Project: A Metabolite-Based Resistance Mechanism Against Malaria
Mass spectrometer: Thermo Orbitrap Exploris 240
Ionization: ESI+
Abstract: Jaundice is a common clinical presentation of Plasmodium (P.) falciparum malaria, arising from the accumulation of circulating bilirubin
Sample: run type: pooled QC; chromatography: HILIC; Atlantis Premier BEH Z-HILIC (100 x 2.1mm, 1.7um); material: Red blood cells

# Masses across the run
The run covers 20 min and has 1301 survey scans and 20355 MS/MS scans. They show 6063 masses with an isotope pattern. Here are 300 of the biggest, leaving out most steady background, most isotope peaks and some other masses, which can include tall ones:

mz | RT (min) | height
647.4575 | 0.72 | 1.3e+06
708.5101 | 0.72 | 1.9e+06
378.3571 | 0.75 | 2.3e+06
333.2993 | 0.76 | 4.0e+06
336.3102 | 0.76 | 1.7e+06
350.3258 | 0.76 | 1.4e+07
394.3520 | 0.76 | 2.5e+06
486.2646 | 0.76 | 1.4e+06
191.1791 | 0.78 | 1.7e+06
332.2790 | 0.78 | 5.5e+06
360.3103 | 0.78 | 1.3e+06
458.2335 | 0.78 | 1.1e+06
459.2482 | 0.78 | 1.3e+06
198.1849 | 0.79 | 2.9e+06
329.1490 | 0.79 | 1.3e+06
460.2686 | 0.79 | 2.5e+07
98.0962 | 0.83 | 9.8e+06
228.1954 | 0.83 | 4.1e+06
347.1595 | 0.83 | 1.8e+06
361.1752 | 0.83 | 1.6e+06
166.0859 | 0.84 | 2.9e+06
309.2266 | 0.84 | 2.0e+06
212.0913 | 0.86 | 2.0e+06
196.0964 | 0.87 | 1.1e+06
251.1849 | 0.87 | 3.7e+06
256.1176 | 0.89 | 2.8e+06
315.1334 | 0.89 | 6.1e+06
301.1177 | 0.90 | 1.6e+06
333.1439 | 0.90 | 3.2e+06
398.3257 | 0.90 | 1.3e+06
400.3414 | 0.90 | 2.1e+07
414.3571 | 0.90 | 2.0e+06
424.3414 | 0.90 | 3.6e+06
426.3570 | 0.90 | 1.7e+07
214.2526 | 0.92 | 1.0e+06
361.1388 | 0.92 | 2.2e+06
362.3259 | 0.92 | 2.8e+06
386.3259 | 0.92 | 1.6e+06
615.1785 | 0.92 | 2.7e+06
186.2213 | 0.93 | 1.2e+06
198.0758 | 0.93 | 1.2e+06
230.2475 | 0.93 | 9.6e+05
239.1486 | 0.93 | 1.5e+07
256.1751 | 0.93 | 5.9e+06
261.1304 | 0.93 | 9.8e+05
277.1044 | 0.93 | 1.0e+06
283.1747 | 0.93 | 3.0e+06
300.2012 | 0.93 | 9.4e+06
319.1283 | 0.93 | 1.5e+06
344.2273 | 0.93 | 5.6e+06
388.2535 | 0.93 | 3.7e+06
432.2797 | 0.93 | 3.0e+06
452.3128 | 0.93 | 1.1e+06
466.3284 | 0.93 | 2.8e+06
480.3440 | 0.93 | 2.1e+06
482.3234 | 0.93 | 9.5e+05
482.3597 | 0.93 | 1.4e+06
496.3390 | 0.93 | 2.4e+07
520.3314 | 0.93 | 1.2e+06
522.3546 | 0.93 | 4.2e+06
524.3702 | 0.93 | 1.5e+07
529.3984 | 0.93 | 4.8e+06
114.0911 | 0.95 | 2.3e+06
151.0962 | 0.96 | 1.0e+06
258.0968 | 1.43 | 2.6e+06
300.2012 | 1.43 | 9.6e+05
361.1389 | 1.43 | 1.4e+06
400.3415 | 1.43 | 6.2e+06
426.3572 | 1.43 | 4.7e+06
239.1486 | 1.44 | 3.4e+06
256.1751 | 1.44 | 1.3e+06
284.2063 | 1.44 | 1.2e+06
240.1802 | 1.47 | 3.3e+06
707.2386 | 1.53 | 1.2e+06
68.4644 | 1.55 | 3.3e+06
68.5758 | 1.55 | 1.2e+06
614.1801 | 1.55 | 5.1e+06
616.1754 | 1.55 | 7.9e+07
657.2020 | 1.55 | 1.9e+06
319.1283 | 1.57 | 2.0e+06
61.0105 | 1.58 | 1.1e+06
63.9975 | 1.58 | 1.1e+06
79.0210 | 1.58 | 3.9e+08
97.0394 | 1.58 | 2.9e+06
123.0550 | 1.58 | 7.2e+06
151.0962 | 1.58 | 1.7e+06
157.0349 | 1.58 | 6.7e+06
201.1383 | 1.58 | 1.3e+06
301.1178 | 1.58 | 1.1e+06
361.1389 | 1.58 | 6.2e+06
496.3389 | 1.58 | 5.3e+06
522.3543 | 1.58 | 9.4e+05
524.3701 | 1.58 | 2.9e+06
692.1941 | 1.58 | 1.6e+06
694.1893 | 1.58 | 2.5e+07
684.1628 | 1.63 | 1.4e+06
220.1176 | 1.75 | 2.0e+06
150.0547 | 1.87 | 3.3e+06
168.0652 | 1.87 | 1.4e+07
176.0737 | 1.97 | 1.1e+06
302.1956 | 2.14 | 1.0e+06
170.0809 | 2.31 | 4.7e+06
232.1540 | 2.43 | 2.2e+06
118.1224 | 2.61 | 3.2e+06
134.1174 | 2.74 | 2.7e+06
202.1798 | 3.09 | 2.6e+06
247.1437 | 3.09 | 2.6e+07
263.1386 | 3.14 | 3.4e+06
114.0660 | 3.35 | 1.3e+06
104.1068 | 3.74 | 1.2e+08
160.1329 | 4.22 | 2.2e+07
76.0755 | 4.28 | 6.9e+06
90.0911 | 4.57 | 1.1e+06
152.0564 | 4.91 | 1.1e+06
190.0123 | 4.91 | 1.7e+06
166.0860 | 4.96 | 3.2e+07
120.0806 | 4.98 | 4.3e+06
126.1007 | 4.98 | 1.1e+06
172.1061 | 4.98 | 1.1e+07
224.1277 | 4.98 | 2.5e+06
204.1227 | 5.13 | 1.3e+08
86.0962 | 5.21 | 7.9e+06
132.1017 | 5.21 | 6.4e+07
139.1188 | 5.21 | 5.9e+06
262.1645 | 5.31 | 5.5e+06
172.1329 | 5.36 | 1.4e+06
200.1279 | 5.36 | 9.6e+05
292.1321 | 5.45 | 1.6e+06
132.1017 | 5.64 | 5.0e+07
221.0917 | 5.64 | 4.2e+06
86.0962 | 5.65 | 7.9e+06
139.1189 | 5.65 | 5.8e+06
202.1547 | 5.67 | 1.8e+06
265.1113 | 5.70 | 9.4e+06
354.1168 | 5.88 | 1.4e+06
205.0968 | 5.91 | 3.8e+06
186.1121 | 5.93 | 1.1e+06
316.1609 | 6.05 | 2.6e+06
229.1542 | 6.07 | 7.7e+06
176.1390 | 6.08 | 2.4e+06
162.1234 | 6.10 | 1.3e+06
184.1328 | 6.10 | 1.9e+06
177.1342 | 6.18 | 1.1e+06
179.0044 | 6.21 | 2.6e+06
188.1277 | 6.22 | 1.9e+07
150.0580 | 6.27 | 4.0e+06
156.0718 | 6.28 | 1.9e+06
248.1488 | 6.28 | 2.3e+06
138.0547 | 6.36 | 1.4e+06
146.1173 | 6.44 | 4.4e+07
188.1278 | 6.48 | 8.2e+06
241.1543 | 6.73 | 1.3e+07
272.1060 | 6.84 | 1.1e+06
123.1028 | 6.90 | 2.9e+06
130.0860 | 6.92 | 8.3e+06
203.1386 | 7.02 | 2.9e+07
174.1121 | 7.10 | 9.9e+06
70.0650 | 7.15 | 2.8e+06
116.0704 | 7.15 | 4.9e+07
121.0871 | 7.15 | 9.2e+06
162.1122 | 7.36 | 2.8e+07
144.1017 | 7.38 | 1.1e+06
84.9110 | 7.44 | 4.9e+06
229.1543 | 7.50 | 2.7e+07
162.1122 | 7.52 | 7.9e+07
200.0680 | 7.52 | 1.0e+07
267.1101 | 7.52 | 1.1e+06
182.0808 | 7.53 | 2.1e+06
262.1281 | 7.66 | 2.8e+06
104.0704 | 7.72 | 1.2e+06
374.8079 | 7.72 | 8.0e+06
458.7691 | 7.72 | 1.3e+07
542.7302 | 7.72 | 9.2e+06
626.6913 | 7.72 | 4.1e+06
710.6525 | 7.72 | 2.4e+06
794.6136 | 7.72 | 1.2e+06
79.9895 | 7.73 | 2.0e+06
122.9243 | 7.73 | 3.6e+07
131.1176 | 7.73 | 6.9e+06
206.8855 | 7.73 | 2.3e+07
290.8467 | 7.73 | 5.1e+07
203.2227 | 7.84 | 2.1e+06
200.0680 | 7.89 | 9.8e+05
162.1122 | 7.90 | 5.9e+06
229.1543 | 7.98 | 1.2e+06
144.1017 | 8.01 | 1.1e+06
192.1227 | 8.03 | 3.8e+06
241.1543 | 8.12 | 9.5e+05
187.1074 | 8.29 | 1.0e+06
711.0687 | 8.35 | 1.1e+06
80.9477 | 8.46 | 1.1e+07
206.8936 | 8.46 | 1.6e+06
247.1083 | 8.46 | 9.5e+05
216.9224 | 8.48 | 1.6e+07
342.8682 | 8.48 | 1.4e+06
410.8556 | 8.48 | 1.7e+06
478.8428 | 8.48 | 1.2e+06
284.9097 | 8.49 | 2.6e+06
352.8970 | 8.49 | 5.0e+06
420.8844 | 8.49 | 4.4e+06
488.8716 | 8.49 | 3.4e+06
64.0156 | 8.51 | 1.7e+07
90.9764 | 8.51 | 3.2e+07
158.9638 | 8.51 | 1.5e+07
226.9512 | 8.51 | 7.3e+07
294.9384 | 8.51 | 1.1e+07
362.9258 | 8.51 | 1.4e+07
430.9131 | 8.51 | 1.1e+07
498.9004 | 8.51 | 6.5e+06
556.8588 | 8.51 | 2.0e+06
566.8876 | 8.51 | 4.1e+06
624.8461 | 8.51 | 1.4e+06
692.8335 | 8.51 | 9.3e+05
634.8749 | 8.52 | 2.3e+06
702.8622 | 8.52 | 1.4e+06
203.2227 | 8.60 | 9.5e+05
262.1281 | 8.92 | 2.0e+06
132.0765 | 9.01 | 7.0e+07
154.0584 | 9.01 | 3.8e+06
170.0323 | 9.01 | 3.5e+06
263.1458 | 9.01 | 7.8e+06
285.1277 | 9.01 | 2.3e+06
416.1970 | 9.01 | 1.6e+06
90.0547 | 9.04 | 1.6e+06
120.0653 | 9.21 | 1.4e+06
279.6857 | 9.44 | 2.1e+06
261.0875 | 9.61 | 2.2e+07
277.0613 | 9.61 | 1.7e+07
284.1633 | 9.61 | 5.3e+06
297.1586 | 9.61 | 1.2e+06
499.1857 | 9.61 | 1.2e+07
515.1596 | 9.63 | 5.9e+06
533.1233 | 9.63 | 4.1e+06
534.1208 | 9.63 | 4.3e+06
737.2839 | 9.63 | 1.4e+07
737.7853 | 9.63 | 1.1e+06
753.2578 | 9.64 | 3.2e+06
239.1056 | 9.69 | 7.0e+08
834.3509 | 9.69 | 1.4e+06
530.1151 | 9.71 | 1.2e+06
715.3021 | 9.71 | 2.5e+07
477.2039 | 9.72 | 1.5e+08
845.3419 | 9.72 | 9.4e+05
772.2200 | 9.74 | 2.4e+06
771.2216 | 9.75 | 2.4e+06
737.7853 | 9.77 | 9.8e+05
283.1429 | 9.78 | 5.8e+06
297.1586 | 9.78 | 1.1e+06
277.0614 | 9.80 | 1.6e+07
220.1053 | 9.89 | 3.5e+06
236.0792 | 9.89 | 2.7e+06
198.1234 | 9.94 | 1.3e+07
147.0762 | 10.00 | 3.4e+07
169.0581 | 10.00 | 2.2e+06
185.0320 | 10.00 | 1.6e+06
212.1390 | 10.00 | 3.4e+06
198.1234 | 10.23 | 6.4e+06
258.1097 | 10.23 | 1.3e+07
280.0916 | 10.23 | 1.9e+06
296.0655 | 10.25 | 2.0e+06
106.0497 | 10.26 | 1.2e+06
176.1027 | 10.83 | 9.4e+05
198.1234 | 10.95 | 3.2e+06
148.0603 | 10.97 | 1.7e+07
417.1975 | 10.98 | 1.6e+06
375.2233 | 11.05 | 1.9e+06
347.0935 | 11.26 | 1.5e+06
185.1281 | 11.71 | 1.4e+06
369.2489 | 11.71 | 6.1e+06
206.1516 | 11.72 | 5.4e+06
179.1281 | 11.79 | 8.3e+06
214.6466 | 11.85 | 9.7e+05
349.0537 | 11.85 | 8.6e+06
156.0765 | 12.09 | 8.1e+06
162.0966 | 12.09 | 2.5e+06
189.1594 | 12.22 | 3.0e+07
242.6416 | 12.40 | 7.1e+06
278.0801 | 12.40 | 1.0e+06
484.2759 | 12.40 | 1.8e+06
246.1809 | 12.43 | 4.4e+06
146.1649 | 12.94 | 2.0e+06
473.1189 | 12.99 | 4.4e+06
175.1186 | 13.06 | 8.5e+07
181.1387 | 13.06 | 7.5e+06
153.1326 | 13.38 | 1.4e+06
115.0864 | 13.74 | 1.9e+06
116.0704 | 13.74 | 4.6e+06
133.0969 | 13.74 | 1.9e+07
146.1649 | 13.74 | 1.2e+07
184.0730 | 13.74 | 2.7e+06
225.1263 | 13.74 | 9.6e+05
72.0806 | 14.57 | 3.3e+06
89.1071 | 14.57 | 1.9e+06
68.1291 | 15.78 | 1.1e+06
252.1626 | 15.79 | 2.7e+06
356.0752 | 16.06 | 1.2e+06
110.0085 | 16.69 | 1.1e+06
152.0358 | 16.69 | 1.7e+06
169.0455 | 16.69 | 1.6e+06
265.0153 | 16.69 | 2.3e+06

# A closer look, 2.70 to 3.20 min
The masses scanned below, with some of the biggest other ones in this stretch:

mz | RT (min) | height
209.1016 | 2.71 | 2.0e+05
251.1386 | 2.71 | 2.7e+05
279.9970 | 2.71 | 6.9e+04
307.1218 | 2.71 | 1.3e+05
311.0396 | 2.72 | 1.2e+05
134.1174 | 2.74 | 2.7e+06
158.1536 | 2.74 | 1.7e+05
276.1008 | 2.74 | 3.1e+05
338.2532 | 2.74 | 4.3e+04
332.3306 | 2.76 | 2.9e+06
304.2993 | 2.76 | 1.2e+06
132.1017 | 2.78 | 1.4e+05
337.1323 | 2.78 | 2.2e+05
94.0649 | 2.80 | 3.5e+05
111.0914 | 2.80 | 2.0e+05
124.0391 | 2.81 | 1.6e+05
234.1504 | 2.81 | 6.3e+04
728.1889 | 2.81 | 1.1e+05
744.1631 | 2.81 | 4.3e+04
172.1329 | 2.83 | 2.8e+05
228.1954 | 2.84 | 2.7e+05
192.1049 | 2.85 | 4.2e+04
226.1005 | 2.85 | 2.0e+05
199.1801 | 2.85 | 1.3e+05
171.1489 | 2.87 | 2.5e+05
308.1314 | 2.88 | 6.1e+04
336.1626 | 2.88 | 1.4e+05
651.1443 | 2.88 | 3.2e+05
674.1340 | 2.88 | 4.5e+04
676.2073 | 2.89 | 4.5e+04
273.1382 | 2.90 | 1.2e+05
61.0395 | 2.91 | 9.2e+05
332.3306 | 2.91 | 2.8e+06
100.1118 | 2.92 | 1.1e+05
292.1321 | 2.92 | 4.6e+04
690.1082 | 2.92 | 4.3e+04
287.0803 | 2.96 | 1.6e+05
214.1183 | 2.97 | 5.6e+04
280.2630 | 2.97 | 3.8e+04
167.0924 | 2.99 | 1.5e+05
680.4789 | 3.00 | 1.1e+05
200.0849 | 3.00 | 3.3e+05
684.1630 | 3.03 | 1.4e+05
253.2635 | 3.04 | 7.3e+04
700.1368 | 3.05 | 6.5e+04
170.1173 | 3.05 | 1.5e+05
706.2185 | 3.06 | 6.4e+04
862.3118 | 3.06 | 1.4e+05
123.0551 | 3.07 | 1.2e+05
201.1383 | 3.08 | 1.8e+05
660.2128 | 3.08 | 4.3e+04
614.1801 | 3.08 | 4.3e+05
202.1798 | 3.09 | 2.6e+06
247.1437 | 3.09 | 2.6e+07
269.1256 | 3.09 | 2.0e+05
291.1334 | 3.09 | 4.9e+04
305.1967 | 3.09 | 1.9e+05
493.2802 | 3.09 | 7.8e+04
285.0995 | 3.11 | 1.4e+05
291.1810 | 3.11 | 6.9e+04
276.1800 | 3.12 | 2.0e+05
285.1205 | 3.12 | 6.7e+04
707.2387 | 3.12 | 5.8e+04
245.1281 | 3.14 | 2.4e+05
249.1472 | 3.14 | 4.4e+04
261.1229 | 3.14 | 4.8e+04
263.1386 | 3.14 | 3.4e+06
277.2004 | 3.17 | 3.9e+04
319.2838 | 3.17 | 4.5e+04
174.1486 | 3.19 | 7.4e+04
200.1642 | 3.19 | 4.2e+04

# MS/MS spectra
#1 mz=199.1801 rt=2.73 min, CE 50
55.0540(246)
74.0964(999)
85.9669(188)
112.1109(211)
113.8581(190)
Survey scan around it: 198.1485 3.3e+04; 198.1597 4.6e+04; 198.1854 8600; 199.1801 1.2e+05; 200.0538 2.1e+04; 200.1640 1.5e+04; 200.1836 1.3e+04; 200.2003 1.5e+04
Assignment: Ion formula C11H23N2O+; adduct and structure open.
Possible structures for C11H22N2O [M+H]+ (probability): 3-cyclohexyl-1,1-diethylurea, CCN(CC)C(=O)NC1CCCCC1 (0.19) | N,N-diethyl-2-[[(E)-pent-3-enyl]amino]acetamide, CC=CCCNCC(=O)N(CC)CC (0.04) | not listed (0.77)
Annotated peaks: 55.0540 C4H7+ loss of C7H16N2O | 74.0964 C4H12N+ loss of C7H11NO

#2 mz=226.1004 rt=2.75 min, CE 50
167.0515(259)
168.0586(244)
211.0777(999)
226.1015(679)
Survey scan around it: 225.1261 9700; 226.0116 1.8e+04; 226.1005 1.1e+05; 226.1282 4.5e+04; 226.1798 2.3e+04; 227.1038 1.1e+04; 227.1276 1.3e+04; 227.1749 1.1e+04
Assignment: Likely formula C10H15N3OS ([M+H]+, ion C10H16N3OS+).
Annotated peaks: 167.0515 C9H11OS+ loss of CH5N3 | 168.0586 C7H10N3S+ loss of C3H6O | 211.0777 C9H13N3OS+• | 226.1015 C10H16N3OS+ precursor

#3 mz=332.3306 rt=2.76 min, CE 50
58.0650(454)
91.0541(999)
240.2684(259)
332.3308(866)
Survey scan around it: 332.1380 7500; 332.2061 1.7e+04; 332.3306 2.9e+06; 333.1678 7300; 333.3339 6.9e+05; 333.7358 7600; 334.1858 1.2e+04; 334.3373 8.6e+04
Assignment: Benzyl-dimethyl-tetradecylammonium, CCCCCCCCCCCCCC[N+](C)(C)Cc1ccccc1 or a close isomer (C23H42N, [M]+). Likely class: Benzene and substituted derivatives.
Annotated peaks: 58.0650 C3H8N+ | 91.0541 C7H7+ | 240.2684 C16H34N+ loss of C7H8 | 332.3308 C23H42N+ precursor

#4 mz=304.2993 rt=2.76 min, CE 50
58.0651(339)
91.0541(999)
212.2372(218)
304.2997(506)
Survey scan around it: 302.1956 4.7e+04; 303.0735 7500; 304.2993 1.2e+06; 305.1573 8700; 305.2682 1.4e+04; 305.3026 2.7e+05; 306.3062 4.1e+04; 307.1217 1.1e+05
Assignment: Ion formula C21H38N+; adduct and structure open.
Annotated peaks: 58.0651 C3H8N+ | 91.0541 C7H7+ | 212.2372 C14H30N+ loss of C7H8 | 304.2997 C21H38N+ precursor

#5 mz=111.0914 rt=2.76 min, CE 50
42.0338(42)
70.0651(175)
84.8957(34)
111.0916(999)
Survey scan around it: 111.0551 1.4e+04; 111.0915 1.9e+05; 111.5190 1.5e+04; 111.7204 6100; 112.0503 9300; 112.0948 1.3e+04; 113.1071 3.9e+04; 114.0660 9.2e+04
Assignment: Ion formula C6H11N2+; adduct and structure open.
Annotated peaks: 42.0338 C2H4N+ loss of C4H7N | 70.0651 C4H8N+ loss of C2H3N | 111.0916 C6H11N2+ precursor

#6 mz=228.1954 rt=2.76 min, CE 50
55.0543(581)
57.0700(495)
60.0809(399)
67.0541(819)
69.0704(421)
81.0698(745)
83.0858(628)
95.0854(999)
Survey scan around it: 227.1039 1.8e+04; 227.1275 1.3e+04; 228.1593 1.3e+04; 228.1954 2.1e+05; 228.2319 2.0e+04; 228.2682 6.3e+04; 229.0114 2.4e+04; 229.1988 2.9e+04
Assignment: Ion formula C13H26NO2+; adduct and structure open.
Annotated peaks: 55.0543 C4H7+ loss of C9H19NO2 | 57.0700 C4H9+ loss of C9H17NO2 | 60.0809 C3H10N+ loss of C10H16O2 | 67.0541 C5H7+ loss of C8H19NO2 | 69.0704 C5H9+ loss of C8H17NO2 | 81.0698 C6H9+ loss of C7H17NO2 | 83.0858 C6H11+ loss of C7H15NO2 | 95.0854 C7H11+ loss of C6H15NO2

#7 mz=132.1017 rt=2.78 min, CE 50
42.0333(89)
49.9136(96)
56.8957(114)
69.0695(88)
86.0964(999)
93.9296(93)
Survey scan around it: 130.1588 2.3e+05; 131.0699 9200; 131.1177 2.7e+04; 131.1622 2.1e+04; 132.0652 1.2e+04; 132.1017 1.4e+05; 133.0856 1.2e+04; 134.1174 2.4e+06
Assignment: Likely formula C6H13NO2 ([M+H]+, ion C6H14NO2+).
Possible structures for C6H13NO2 [M+H]+ (probability): Leucine, CC(C)CC(N)C(=O)O (0.34) | not listed (0.66)
Annotated peaks: 42.0333 C2H4N+ loss of C4H10O2 | 69.0695 C5H9+ loss of CH5NO2 | 86.0964 C5H12N+ loss of CH2O2

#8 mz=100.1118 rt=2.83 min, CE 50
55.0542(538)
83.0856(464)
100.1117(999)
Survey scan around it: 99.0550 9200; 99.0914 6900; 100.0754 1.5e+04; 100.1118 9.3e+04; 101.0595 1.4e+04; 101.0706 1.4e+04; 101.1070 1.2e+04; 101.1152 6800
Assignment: Ion formula C6H14N+; adduct and structure open.
Annotated peaks: 55.0542 C4H7+ loss of C2H7N | 83.0856 C6H11+ loss of NH3 | 100.1117 C6H14N+ precursor

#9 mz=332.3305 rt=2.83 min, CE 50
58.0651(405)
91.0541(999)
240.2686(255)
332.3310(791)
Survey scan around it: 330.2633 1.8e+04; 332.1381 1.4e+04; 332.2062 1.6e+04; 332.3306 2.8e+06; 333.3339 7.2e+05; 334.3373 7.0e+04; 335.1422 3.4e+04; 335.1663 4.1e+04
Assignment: Benzyl-dimethyl-tetradecylammonium, CCCCCCCCCCCCCC[N+](C)(C)Cc1ccccc1 or a close isomer (C23H42N, [M]+).
Annotated peaks: 58.0651 C3H8N+ | 91.0541 C7H7+ | 240.2686 C16H34N+ loss of C7H8 | 332.3310 C23H42N+ precursor

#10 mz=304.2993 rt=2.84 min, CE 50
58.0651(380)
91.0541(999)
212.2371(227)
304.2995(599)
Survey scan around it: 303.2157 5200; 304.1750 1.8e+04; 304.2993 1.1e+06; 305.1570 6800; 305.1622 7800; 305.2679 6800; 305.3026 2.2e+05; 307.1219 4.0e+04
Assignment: Benzododecinium, CCCCCCCCCCCC[N+](C)(C)Cc1ccccc1 or a close isomer (C21H38N, [M]+).
Annotated peaks: 58.0651 C3H8N+ | 91.0541 C7H7+ | 212.2371 C14H30N+ loss of C7H8 | 304.2995 C21H38N+ precursor

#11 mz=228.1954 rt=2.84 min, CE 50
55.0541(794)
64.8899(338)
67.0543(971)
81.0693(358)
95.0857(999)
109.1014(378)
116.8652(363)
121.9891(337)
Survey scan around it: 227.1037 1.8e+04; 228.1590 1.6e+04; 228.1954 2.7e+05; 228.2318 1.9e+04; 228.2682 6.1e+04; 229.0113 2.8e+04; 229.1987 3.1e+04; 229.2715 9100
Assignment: Ion formula C13H26NO2+; adduct and structure open.
Annotated peaks: 55.0541 C4H7+ loss of C9H19NO2 | 67.0543 C5H7+ loss of C8H19NO2 | 81.0693 C6H9+ loss of C7H17NO2 | 95.0857 C7H11+ loss of C6H15NO2 | 109.1014 C8H13+ loss of C5H13NO2

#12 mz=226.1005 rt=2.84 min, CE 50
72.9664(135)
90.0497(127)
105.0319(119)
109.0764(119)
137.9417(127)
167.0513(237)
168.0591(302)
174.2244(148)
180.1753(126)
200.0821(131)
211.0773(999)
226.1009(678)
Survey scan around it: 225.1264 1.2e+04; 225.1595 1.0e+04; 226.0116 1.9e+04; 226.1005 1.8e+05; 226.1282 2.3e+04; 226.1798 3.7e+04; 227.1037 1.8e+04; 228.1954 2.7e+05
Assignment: Likely formula C10H15N3OS ([M+H]+, ion C10H16N3OS+).
Annotated peaks: 105.0319 C5H3N3+• | 109.0764 C6H9N2+ loss of C4H7NOS | 167.0513 C7H9N3S+• | 168.0591 C7H10N3S+ loss of C3H6O | 211.0773 C9H13N3OS+• | 226.1009 C10H16N3OS+ precursor

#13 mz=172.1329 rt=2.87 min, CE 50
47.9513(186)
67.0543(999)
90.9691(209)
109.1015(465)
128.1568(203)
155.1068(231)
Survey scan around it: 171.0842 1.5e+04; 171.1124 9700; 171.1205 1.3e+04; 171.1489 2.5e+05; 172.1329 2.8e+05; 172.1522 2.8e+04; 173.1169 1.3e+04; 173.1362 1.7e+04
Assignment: Ion formula C9H18NO2+; adduct and structure open.
Annotated peaks: 67.0543 C5H7+ loss of C4H11NO2 | 109.1015 C8H13+ loss of CH5NO2 | 155.1068 C9H15O2+ loss of NH3

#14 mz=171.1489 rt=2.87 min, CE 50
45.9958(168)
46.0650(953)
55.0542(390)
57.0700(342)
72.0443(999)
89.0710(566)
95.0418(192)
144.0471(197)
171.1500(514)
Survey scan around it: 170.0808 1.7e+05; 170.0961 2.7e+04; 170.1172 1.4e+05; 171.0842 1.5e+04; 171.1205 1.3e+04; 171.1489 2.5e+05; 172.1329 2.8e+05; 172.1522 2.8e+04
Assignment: Likely formula C9H18N2O ([M+H]+, ion C9H19N2O+).
Possible structures for C9H18N2O [M+H]+ (probability): 3-Cyclohexyl-1,1-dimethylurea, CN(C)C(=O)NC1CCCCC1 (0.19) | not listed (0.81)
Annotated peaks: 46.0650 C2H8N+ loss of C7H11NO | 55.0542 C4H7+ loss of C5H12N2O | 57.0700 C4H9+ loss of C5H10N2O | 72.0443 C3H6NO+ loss of C6H13N | 89.0710 C3H9N2O+ loss of C6H10 | 171.1500 C9H19N2O+ precursor

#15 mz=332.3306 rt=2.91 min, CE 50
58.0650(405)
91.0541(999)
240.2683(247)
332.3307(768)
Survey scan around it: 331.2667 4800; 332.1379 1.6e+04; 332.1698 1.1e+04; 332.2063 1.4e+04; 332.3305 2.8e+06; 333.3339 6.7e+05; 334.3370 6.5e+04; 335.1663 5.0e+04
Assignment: Benzyl-dimethyl-tetradecylammonium, CCCCCCCCCCCCCC[N+](C)(C)Cc1ccccc1 or a close isomer (C23H42N, [M]+).
Annotated peaks: 58.0650 C3H8N+ | 91.0541 C7H7+ | 240.2683 C16H34N+ loss of C7H8 | 332.3307 C23H42N+ precursor

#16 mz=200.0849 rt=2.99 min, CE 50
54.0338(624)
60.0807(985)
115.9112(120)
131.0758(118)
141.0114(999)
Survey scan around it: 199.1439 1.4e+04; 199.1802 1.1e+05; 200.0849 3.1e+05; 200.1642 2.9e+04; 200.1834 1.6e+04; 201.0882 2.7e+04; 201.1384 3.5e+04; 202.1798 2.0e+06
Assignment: Best ion formula, uncertain: C8H14N3OS+.
Annotated peaks: 54.0338 C3H4N+ loss of C5H10N2OS | 60.0807 C3H10N+ loss of C5H4N2OS | 141.0114 C5H5N2OS+ loss of C3H9N

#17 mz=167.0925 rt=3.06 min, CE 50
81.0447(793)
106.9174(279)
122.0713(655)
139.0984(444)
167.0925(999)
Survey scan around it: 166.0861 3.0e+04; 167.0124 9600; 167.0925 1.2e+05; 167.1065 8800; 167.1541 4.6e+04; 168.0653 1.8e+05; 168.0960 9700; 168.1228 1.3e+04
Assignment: Tentatively 4-amino-5-formamidomethyl-2-methylpyrimidine, Cc1ncc(CNC=O)c(N)n1 (C7H10N4O, [M+H]+).
Possible structures for C7H10N4O [M+H]+ (probability): 4-amino-5-formamidomethyl-2-methylpyrimidine, Cc1ncc(CNC=O)c(N)n1 (0.64) | not listed (0.36)
Annotated peaks: 81.0447 C4H5N2+ loss of C3H6N2O | 122.0713 C6H8N3+ loss of CH3NO | 139.0984 C6H11N4+ loss of CO | 167.0925 C7H11N4O+ precursor

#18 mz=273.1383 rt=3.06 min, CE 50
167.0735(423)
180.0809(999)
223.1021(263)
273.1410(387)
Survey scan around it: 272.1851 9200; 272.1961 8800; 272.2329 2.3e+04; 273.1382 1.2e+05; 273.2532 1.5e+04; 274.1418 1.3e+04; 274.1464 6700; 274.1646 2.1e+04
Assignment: Ion formula C19H17N2+; adduct and structure open. This scan alone may not settle the call.
Annotated peaks: 167.0735 C12H9N+• | 180.0809 C13H10N+ loss of C6H7N | 273.1410 C19H17N2+ precursor

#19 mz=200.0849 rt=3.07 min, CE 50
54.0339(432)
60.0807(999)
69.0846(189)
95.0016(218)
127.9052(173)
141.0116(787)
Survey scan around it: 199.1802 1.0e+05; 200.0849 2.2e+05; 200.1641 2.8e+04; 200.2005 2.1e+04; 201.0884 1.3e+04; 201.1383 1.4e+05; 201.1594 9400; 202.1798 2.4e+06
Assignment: Best ion formula, uncertain: C8H14N3OS+.
Annotated peaks: 54.0339 C3H4N+ loss of C5H10N2OS | 60.0807 C3H10N+ loss of C5H4N2OS | 141.0116 C5H5N2OS+ loss of C3H9N

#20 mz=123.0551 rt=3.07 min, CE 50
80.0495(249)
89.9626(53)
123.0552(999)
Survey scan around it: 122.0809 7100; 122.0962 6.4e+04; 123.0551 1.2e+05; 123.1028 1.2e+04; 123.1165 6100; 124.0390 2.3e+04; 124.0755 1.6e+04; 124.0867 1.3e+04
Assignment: Likely formula C6H6N2O ([M+H]+, ion C6H7N2O+). This scan alone may not settle the call.
Possible structures for C6H6N2O [M+H]+ (probability): Nicotinamide, NC(=O)c1cccnc1 (0.39) | Isonicotinamide, NC(=O)c1ccncc1 (0.09) | 4H-pyrrolo[1,2-e][1,2,5]oxadiazine, C1=NOc2cccn2C1 (0.08) | not listed (0.44)
Annotated peaks: 80.0495 C5H6N+ loss of HNCO | 123.0552 C6H7N2O+ precursor

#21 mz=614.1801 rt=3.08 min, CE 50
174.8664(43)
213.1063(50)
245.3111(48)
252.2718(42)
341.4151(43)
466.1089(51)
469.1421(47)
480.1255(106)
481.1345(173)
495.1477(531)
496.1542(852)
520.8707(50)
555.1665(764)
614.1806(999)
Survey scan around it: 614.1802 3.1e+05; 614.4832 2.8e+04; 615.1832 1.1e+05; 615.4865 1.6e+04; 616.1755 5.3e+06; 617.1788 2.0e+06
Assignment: No confident formula. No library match.

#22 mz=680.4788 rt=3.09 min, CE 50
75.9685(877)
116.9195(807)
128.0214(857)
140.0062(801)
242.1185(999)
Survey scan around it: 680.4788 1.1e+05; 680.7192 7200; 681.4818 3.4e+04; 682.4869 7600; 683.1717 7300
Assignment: Best ion formula, uncertain: C42H67NO4P+. This ion alone may not settle the call. Much of the strong signal is not assigned to this ion.

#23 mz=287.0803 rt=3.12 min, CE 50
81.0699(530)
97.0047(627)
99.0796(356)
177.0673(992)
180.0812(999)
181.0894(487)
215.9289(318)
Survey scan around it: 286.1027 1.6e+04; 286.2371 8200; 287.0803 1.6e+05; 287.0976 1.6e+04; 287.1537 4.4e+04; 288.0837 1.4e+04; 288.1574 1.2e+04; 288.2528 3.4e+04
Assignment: Best ion formula, uncertain: C9H21O6P2+.
Possible structures for C9H20O6P2 [M+H]+ (probability): CCC1(COP(C)(=O)OC)COP(C)(=O)OC1 (0.38) | not listed (0.62)
Annotated peaks: 81.0699 C6H9+ | 97.0047 CH6O3P+ loss of C8H15O3P | 99.0796 C6H11O+ loss of C3H10O5P2 | 177.0673 C7H14O3P+ loss of C2H7O3P

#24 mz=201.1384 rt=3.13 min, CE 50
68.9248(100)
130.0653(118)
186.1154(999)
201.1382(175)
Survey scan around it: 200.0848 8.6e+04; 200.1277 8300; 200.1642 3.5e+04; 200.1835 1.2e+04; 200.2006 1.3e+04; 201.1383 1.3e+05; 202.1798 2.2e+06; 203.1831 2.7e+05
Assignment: Likely formula C13H16N2 ([M+H]+, ion C13H17N2+).
Possible structures for C13H18N2O [M+H-H2O]+ (probability): 5-MeO-DMT, COc1ccc2[nH]cc(CCN(C)C)c2c1 (0.14) | not listed (0.86)
Annotated peaks: 130.0653 C9H8N+ loss of C4H9N | 186.1154 C12H14N2+• | 201.1382 C13H17N2+ precursor

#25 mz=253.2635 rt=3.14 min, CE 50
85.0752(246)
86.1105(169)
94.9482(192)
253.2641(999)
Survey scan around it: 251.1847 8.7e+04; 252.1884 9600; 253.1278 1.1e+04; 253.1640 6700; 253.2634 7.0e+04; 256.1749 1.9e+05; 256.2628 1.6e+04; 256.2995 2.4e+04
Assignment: Best ion formula, uncertain: C16H33N2+. This scan alone may not settle the call.

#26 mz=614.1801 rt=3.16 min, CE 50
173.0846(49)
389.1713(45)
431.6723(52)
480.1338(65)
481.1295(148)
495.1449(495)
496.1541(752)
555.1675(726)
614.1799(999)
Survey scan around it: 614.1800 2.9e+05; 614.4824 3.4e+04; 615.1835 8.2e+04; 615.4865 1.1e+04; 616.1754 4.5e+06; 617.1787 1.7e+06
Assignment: No confident formula. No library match.

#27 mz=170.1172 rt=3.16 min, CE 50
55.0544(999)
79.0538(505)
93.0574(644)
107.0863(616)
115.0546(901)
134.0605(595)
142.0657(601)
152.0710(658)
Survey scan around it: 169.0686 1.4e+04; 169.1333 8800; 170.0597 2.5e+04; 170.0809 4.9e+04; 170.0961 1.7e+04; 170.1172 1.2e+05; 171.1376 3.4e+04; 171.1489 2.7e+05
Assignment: Best ion formula, uncertain: C9H16NO2+. This scan alone may not settle the call.
Possible structures for C9H12O2 [M+NH4]+ (probability): 2-but-3-enyl-2,3-dihydropyran-6-one, C=CCCC1CC=CC(=O)O1 (0.12) | not listed (0.88)
Annotated peaks: 55.0544 C4H7+ loss of C5H9NO2 | 79.0538 C6H7+ loss of C3H9NO2 | 93.0574 C6H7N+• | 107.0863 C8H11+ loss of CH5NO2

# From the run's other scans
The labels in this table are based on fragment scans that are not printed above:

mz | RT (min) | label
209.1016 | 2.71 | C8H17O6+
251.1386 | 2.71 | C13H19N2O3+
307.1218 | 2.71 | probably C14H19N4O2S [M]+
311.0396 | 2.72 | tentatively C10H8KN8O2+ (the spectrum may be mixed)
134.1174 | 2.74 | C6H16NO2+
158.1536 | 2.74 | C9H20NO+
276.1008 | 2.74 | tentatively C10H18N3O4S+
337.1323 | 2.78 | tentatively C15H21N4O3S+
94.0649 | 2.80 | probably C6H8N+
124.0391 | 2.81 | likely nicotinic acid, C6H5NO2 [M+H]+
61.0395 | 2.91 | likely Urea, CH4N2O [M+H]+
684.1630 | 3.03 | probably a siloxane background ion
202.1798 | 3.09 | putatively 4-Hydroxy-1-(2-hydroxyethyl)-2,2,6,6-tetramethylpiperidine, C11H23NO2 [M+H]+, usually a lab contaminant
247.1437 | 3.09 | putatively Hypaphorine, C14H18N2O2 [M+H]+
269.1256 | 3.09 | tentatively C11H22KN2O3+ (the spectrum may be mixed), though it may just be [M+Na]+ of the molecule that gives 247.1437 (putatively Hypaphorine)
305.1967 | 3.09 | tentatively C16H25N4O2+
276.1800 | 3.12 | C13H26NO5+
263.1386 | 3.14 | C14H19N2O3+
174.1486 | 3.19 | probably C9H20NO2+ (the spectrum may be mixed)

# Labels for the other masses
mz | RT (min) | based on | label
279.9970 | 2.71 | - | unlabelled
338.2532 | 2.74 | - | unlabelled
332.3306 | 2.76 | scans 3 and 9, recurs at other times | Benzyl-dimethyl-tetradecylammonium or an isomer, C23H42N [M]+, usually a lab contaminant (perhaps background, or a peak's tail)
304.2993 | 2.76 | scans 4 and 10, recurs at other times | Benzododecinium or an isomer, C21H38N [M]+, usually a lab contaminant (perhaps background, or a peak's tail)
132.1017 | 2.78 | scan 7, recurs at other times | probably C6H13NO2 [M+H]+ (perhaps background, or a peak's tail)
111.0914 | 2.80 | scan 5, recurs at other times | C6H11N2+ (perhaps background, or a peak's tail)
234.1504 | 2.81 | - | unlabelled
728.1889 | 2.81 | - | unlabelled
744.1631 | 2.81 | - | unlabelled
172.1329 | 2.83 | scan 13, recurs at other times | C9H18NO2+ (perhaps background, or a peak's tail)
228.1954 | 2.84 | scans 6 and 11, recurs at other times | C13H26NO2+ (perhaps background, or a peak's tail)
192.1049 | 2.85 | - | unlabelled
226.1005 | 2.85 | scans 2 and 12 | probably C10H15N3OS [M+H]+
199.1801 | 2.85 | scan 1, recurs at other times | C11H23N2O+ (perhaps background, or a peak's tail)
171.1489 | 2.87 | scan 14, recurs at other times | probably C9H18N2O [M+H]+ (perhaps background, or a peak's tail)
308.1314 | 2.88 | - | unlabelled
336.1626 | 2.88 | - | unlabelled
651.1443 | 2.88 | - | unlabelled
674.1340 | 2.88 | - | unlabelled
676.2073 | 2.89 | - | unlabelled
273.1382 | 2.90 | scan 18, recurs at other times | probably C19H17N2+ (perhaps background, or a peak's tail)
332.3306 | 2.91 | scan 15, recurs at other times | Benzyl-dimethyl-tetradecylammonium or an isomer, C23H42N [M]+, usually a lab contaminant (perhaps background, or a peak's tail)
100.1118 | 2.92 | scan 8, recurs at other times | C6H14N+ (perhaps background, or a peak's tail)
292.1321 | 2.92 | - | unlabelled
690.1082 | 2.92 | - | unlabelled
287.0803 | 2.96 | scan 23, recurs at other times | tentatively C9H21O6P2+ (perhaps background, or a peak's tail)
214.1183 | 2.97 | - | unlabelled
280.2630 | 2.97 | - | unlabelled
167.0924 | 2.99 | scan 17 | tentatively 4-amino-5-formamidomethyl-2-methylpyrimidine, C7H10N4O [M+H]+
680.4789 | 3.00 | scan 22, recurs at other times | tentatively C42H67NO4P+ (the spectrum may be mixed) (perhaps background, or a peak's tail)
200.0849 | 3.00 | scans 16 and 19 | tentatively C8H14N3OS+
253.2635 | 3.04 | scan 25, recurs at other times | tentatively C16H33N2+ (perhaps background, or a peak's tail)
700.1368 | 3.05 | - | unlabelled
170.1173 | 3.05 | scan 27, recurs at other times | tentatively C9H16NO2+ (perhaps background, or a peak's tail)
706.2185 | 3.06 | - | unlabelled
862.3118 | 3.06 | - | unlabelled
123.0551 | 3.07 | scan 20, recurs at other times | probably C6H6N2O [M+H]+ (perhaps background, or a peak's tail)
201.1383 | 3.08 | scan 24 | probably C13H16N2 [M+H]+
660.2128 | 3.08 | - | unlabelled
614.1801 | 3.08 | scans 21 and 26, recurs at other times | unlabelled (perhaps background, or a peak's tail)
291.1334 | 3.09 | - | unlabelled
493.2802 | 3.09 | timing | probably [2M+H]+ of the molecule that gives 247.1437 (putatively Hypaphorine)
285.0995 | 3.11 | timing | probably [M+K]+ of the molecule that gives 247.1437 (putatively Hypaphorine)
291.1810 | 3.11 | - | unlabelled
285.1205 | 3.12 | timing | probably [M+Na]+ of the molecule that gives 263.1386 (C14H18N2O3)
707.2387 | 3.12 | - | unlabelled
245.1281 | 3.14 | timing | probably [M+H-H2O]+ of the molecule that gives 263.1386 (C14H18N2O3)
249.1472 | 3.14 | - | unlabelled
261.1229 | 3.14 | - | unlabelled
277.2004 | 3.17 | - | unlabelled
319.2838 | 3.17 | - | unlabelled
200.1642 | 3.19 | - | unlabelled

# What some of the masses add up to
- At 3.09 min, 3 masses probably come from one molecule, putatively Hypaphorine (C14H18N2O2): 247.1437 [M+H]+, 285.0995 [M+K]+ and 493.2802 [2M+H]+.
- At 3.14 min, 3 masses probably come from one molecule, C14H18N2O3: 263.1386 [M+H]+, 285.1205 [M+Na]+ and 245.1281 [M+H-H2O]+.